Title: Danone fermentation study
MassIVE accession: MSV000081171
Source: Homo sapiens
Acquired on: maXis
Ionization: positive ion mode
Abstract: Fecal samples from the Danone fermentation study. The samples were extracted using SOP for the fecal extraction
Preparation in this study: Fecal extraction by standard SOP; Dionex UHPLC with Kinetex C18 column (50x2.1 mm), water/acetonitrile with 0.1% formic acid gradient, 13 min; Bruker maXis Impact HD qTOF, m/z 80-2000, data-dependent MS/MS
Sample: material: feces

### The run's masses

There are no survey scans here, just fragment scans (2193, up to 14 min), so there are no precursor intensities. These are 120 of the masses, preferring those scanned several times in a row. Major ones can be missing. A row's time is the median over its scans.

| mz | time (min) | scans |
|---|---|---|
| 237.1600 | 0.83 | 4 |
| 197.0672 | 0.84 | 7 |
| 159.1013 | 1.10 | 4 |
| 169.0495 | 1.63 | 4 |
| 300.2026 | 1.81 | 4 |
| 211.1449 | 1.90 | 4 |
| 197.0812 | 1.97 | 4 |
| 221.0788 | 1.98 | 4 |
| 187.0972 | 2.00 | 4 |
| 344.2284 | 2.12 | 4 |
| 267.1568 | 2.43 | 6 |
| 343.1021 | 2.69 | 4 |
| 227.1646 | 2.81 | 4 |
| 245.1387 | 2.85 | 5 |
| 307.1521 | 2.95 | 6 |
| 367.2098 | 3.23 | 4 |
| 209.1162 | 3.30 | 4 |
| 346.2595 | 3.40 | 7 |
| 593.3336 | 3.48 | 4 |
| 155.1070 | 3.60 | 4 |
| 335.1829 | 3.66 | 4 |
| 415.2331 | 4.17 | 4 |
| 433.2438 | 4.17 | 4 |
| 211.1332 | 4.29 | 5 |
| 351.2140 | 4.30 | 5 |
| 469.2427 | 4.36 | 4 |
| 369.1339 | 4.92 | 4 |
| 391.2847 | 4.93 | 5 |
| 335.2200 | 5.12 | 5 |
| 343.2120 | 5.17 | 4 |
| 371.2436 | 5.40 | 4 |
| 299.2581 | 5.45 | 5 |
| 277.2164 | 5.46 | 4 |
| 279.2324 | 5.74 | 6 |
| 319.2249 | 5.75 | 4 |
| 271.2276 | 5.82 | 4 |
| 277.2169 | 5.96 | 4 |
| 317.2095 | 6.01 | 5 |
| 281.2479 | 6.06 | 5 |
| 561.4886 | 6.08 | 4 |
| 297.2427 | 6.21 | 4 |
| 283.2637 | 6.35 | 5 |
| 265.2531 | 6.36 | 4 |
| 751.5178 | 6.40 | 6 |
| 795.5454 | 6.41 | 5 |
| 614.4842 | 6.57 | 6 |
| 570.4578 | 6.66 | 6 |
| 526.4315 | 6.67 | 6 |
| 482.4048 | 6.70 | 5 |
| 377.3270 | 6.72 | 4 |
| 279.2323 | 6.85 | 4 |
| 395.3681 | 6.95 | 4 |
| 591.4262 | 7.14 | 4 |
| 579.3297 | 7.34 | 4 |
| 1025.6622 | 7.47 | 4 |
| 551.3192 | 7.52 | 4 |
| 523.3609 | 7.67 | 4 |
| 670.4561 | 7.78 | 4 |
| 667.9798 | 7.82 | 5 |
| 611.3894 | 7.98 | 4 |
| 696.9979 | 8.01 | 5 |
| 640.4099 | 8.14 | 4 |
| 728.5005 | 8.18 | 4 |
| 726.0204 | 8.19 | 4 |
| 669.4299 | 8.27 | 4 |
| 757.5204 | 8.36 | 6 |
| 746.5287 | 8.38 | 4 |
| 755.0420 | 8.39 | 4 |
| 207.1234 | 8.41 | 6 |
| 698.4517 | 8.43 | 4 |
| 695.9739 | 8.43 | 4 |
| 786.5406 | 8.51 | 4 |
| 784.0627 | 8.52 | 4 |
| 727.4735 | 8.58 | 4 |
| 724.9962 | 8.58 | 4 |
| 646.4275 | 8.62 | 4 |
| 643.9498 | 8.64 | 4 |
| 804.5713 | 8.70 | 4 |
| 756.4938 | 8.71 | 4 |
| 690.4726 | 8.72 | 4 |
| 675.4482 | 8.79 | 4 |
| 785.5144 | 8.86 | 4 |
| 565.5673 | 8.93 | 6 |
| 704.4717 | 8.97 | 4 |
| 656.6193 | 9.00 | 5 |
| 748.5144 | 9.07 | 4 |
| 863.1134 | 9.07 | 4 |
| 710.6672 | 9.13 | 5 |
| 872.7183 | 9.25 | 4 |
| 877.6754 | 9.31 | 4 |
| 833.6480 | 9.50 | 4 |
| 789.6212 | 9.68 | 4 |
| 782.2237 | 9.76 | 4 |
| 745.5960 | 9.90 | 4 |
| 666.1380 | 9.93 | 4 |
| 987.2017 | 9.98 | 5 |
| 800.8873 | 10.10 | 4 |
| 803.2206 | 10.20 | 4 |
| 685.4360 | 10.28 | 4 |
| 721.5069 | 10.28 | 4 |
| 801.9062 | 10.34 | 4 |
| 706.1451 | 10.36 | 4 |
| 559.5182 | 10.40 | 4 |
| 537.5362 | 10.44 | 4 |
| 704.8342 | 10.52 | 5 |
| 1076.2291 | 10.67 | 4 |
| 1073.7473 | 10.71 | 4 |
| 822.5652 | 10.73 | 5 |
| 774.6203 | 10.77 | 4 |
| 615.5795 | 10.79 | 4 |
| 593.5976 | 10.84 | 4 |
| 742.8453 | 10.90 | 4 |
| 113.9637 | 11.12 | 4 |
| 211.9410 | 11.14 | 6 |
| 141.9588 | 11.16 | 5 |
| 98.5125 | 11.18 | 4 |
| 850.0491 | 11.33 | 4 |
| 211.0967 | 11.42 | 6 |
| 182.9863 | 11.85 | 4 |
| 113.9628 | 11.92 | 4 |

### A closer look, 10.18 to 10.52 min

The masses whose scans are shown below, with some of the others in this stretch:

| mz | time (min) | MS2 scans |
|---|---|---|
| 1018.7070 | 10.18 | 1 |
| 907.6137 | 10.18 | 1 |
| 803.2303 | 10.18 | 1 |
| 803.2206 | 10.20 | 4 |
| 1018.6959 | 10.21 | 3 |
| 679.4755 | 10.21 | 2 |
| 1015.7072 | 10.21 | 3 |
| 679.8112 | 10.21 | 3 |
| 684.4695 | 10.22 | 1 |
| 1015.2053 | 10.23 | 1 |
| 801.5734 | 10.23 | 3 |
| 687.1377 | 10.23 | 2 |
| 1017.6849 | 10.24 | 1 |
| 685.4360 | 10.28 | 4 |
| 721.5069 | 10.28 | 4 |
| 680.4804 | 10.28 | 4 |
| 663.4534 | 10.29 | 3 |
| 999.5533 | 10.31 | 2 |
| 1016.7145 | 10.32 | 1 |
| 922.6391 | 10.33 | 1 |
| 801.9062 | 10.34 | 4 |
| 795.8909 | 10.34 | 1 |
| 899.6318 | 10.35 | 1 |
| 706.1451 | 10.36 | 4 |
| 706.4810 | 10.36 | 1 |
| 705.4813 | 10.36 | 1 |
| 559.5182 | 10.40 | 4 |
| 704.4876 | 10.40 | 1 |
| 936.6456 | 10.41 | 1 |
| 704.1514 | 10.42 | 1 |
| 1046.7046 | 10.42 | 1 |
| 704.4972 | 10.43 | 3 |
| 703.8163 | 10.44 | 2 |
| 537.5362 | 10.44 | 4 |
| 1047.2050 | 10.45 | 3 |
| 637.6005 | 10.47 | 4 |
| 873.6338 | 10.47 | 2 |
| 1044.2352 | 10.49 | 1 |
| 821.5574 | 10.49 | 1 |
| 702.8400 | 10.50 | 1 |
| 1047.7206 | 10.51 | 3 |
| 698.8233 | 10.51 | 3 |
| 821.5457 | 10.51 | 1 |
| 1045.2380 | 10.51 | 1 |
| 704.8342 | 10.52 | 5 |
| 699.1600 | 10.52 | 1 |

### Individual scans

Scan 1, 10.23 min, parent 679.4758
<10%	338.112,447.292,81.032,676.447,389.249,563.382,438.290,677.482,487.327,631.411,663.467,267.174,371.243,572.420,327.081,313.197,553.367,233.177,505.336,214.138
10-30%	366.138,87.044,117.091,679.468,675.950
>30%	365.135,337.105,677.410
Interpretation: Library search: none. Formula: undetermined. Small ions: 117.091 C6H13O2+, 87.044 C4H7O2+.

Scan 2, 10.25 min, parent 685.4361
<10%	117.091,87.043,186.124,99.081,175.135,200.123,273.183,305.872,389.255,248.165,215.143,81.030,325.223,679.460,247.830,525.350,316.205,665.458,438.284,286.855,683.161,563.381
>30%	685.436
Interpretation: Tentative composition C42H63NaO4P+. Another ion of the same compound would help confirm this.

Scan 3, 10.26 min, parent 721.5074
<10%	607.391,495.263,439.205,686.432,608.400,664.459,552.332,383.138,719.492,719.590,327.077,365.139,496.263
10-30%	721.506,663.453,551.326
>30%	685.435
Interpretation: Tentative composition C44H70N2O4P+. Another ion of the same compound would help confirm this. Much of the strong signal is not assigned to this ion.

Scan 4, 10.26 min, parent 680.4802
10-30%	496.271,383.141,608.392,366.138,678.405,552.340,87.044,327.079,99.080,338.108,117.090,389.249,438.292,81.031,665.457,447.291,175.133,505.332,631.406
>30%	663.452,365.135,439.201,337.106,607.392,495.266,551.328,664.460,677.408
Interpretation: [M+NH4]+ of C42H63O4P, probably Tris(2,4-di-tert-butylphenyl)phosphate, CC(C)(C)c1ccc(OP(=O)(Oc2ccc(C(C)(C)C)cc2C(C)(C)C)Oc2ccc(C(C)(C)C)cc2C(C)(C)C)c(C(C)(C)C)c1.

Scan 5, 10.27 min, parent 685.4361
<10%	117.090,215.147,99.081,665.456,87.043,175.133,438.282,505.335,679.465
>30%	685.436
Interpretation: Appears at about the same time as scan 4, and the two masses fit one molecule, C42H63O4P, as [M+NH4]+ there and [M+Na]+ here. The ion is then C42H63NaO4P+.

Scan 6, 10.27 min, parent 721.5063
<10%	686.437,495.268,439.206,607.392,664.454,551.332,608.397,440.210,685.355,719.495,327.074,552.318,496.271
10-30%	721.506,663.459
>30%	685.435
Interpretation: Tentative composition C44H70N2O4P+. Another ion of the same compound would help confirm this. Much of the strong signal is not assigned to this ion.

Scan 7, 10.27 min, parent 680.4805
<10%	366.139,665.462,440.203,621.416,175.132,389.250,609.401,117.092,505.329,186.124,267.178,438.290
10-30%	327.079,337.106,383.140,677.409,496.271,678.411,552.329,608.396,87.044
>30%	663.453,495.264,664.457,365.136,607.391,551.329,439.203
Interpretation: [M+NH4]+ of C42H63O4P, probably Tris(2,4-di-tert-butylphenyl)phosphate, CC(C)(C)c1ccc(OP(=O)(Oc2ccc(C(C)(C)C)cc2C(C)(C)C)Oc2ccc(C(C)(C)C)cc2C(C)(C)C)c(C(C)(C)C)c1. Confidence 0.78.
Structure candidates for C42H63O4P [M+NH4]+, most likely first:
Tris(2,4-di-tert-butylphenyl)phosphate, CC(C)(C)c1ccc(OP(=O)(Oc2ccc(C(C)(C)C)cc2C(C)(C)C)Oc2ccc(C(C)(C)C)cc2C(C)(C)C)c(C(C)(C)C)c1, p=78%
not listed, p=22%
Assigned peaks:
m/z 383.140 C22H24O4P+
m/z 439.203 C26H32O4P+
m/z 495.264 C30H40O4P+
m/z 551.329 C34H48O4P+
m/z 607.391 C38H56O4P+
m/z 663.453 C42H64O4P+

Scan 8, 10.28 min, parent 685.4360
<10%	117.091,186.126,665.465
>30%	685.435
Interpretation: Appears at about the same time as scan 4, and the two masses fit one molecule, C42H63O4P, as [M+NH4]+ there and [M+Na]+ here. That would make the ion C42H63NaO4P+.

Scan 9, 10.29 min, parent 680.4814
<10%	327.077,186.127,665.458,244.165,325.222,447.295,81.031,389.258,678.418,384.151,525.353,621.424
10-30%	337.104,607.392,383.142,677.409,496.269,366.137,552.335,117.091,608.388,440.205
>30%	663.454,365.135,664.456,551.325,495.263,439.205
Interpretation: [M+NH4]+ of C42H63O4P, probably Tris(2,4-di-tert-butylphenyl)phosphate, CC(C)(C)c1ccc(OP(=O)(Oc2ccc(C(C)(C)C)cc2C(C)(C)C)Oc2ccc(C(C)(C)C)cc2C(C)(C)C)c(C(C)(C)C)c1.

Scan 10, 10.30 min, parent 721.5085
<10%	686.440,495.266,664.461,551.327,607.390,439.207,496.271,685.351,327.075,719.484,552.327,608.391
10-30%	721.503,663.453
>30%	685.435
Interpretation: Tentative composition C44H70N2O4P+. Another ion of the same compound would help confirm this. Much of the strong signal is not assigned to this ion.

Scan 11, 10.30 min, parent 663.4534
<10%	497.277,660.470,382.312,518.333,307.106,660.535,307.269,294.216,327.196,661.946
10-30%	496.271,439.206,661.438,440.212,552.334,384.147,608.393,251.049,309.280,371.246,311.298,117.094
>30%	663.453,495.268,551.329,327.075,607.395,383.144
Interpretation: Elutes with scan 4, and together they fit one molecule, C42H63O4P, as [M+NH4]+ there and [M+H]+ here. That would make the ion C42H64O4P+.

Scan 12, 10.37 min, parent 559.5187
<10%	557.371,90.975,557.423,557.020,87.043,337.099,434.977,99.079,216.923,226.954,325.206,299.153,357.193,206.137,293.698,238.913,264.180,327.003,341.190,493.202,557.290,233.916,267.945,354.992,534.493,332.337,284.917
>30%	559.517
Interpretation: Ion formula C34H68N2NaO2+; adduct and structure open. Another ion of the same compound would help confirm this.

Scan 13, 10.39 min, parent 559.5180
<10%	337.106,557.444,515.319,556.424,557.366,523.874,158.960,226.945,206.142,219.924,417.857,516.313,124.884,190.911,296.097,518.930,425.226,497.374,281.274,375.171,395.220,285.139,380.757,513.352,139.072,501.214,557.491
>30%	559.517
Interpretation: Ion formula C34H68N2NaO2+; adduct and structure open. Another ion of the same compound would help confirm this.

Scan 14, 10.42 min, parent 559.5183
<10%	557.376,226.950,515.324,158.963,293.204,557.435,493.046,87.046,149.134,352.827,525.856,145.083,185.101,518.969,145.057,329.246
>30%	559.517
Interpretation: Ion formula C34H68N2NaO2+; adduct and structure open. Another ion of the same compound would help confirm this.

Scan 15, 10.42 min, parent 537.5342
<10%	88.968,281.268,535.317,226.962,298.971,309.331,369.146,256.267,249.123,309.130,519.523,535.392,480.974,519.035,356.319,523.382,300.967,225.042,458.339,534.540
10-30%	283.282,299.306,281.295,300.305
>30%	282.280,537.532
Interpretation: [M+H]+ of C34H68N2O2; a weak lead is N-[2-(hexadecanoylamino)ethyl]hexadecanamide, CCCCCCCCCCCCCCCC(=O)NCCNC(=O)CCCCCCCCCCCCCCC or something close to it. A better scan would help confirm this. Confidence 0.69.
Assigned peaks:
m/z 281.295 C18H37N2+
m/z 282.280 C18H36NO+
m/z 299.306 C18H39N2O+
m/z 537.532 precursor

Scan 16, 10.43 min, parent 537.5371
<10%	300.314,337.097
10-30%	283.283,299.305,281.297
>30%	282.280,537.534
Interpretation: [M+H]+ of C34H68N2O2; a weak lead is N-[2-(hexadecanoylamino)ethyl]hexadecanamide, CCCCCCCCCCCCCCCC(=O)NCCNC(=O)CCCCCCCCCCCCCCC or something close to it. Confidence 0.68. Likely class: Fatty Acyls.
Assigned peaks:
m/z 282.280 C18H36NO+
m/z 299.305 C18H39N2O+
m/z 537.534 precursor

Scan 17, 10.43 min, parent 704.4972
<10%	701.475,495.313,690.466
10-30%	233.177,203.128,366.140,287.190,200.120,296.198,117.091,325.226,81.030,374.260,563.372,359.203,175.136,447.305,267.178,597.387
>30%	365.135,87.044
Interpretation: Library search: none. Formula: undetermined. Small ions: 117.091 C6H13O2+, 87.044 C4H7O2+.

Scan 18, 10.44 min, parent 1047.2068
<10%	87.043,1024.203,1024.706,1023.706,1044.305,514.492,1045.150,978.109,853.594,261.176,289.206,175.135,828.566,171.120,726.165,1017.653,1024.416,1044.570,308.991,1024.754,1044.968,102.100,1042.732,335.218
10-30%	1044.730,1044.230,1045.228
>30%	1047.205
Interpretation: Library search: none. Formula: undetermined. Small ions: 87.043 C4H7O2+.

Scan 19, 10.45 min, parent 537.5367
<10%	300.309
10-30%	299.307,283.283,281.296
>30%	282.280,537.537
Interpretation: [M+H]+ of C34H68N2O2; a weak lead is N-[2-(hexadecanoylamino)ethyl]hexadecanamide, CCCCCCCCCCCCCCCC(=O)NCCNC(=O)CCCCCCCCCCCCCCC or something close to it. Confidence 0.68. Likely class: Fatty Acyls.
Assigned peaks:
m/z 281.296 C18H37N2+
m/z 282.280 C18H36NO+
m/z 299.307 C18H39N2O+
m/z 537.537 precursor

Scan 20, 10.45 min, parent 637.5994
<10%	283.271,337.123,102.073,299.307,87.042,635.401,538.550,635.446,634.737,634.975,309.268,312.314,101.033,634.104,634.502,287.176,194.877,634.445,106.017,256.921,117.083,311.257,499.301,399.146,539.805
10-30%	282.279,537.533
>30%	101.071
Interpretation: Reads as inorganic or metal-containing ion. A better scan would help confirm this. Confidence 0.78.

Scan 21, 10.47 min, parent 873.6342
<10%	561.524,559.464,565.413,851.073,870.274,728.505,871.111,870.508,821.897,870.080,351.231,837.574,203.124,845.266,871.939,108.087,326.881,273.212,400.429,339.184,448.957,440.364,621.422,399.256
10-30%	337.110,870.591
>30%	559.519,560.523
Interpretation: Tentative composition C47H90N2O10P+. Confidence 0.53.
Assigned peaks:
m/z 559.519 C36H67N2O2+

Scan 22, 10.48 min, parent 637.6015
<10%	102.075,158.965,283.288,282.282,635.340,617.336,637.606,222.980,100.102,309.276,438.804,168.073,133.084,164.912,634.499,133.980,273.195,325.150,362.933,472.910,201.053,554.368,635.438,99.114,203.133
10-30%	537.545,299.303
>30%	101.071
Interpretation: Reads as inorganic or metal-containing ion. A better scan would help confirm this. Confidence 0.78.

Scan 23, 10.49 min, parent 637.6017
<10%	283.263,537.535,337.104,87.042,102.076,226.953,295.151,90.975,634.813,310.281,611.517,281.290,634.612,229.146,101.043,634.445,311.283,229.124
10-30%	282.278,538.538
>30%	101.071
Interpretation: Reads as inorganic or metal-containing ion. A better scan would help confirm this. Confidence 0.77.

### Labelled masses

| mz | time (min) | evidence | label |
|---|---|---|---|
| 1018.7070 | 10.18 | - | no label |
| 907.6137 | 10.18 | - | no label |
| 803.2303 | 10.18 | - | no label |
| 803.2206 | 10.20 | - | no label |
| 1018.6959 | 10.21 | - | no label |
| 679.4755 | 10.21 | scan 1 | no label |
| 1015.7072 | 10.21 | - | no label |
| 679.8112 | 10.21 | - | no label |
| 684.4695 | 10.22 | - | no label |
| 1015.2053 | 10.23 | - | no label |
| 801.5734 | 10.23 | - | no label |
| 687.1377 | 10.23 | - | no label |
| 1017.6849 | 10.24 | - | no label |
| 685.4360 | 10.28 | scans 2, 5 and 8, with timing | probably [M+Na]+ of the molecule that gives 680.4804 (likely Tris(2,4-di-tert-butylphenyl)phosphate), usually a lab contaminant |
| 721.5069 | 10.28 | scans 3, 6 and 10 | tentatively C44H70N2O4P+ (the spectrum may be mixed) |
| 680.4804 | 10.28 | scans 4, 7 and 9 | likely Tris(2,4-di-tert-butylphenyl)phosphate, C42H63O4P [M+NH4]+, usually a lab contaminant |
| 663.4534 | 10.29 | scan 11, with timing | probably [M+H]+ of the molecule that gives 680.4804 (likely Tris(2,4-di-tert-butylphenyl)phosphate), usually a lab contaminant |
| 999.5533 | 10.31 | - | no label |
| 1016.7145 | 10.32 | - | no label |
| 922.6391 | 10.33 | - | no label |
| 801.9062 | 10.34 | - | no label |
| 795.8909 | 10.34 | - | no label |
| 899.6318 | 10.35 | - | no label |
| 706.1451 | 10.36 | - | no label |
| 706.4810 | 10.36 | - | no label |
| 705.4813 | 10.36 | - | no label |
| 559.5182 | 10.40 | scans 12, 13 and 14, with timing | probably [M+Na]+ of the molecule that gives 537.5362 (tentatively N-[2-(hexadecanoylamino)ethyl]hexadecanamide or an isomer), usually a lab contaminant |
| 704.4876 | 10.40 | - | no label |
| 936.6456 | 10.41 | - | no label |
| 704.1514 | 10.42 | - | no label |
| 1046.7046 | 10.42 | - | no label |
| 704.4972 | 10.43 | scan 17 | no label |
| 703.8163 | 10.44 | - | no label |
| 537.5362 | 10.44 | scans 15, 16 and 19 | tentatively N-[2-(hexadecanoylamino)ethyl]hexadecanamide or an isomer, C34H68N2O2 [M+H]+, usually a lab contaminant |
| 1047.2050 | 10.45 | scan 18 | no label |
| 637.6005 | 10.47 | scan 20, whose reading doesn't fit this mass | no label |
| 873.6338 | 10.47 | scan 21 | tentatively C47H90N2O10P+ |
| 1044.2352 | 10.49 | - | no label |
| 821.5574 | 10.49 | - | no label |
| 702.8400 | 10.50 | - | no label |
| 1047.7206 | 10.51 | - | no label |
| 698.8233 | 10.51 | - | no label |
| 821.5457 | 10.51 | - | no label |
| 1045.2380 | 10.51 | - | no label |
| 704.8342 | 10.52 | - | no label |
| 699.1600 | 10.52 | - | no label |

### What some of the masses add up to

- At 10.28 min, 3 masses probably come from one molecule, likely Tris(2,4-di-tert-butylphenyl)phosphate (C42H63O4P), usually a lab contaminant: 680.4804 [M+NH4]+, 663.4534 [M+H]+ and 685.4360 [M+Na]+.
- At 10.44 min, 2 masses probably come from one molecule, tentatively N-[2-(hexadecanoylamino)ethyl]hexadecanamide or an isomer (C34H68N2O2), usually a lab contaminant: 537.5362 [M+H]+ and 559.5182 [M+Na]+.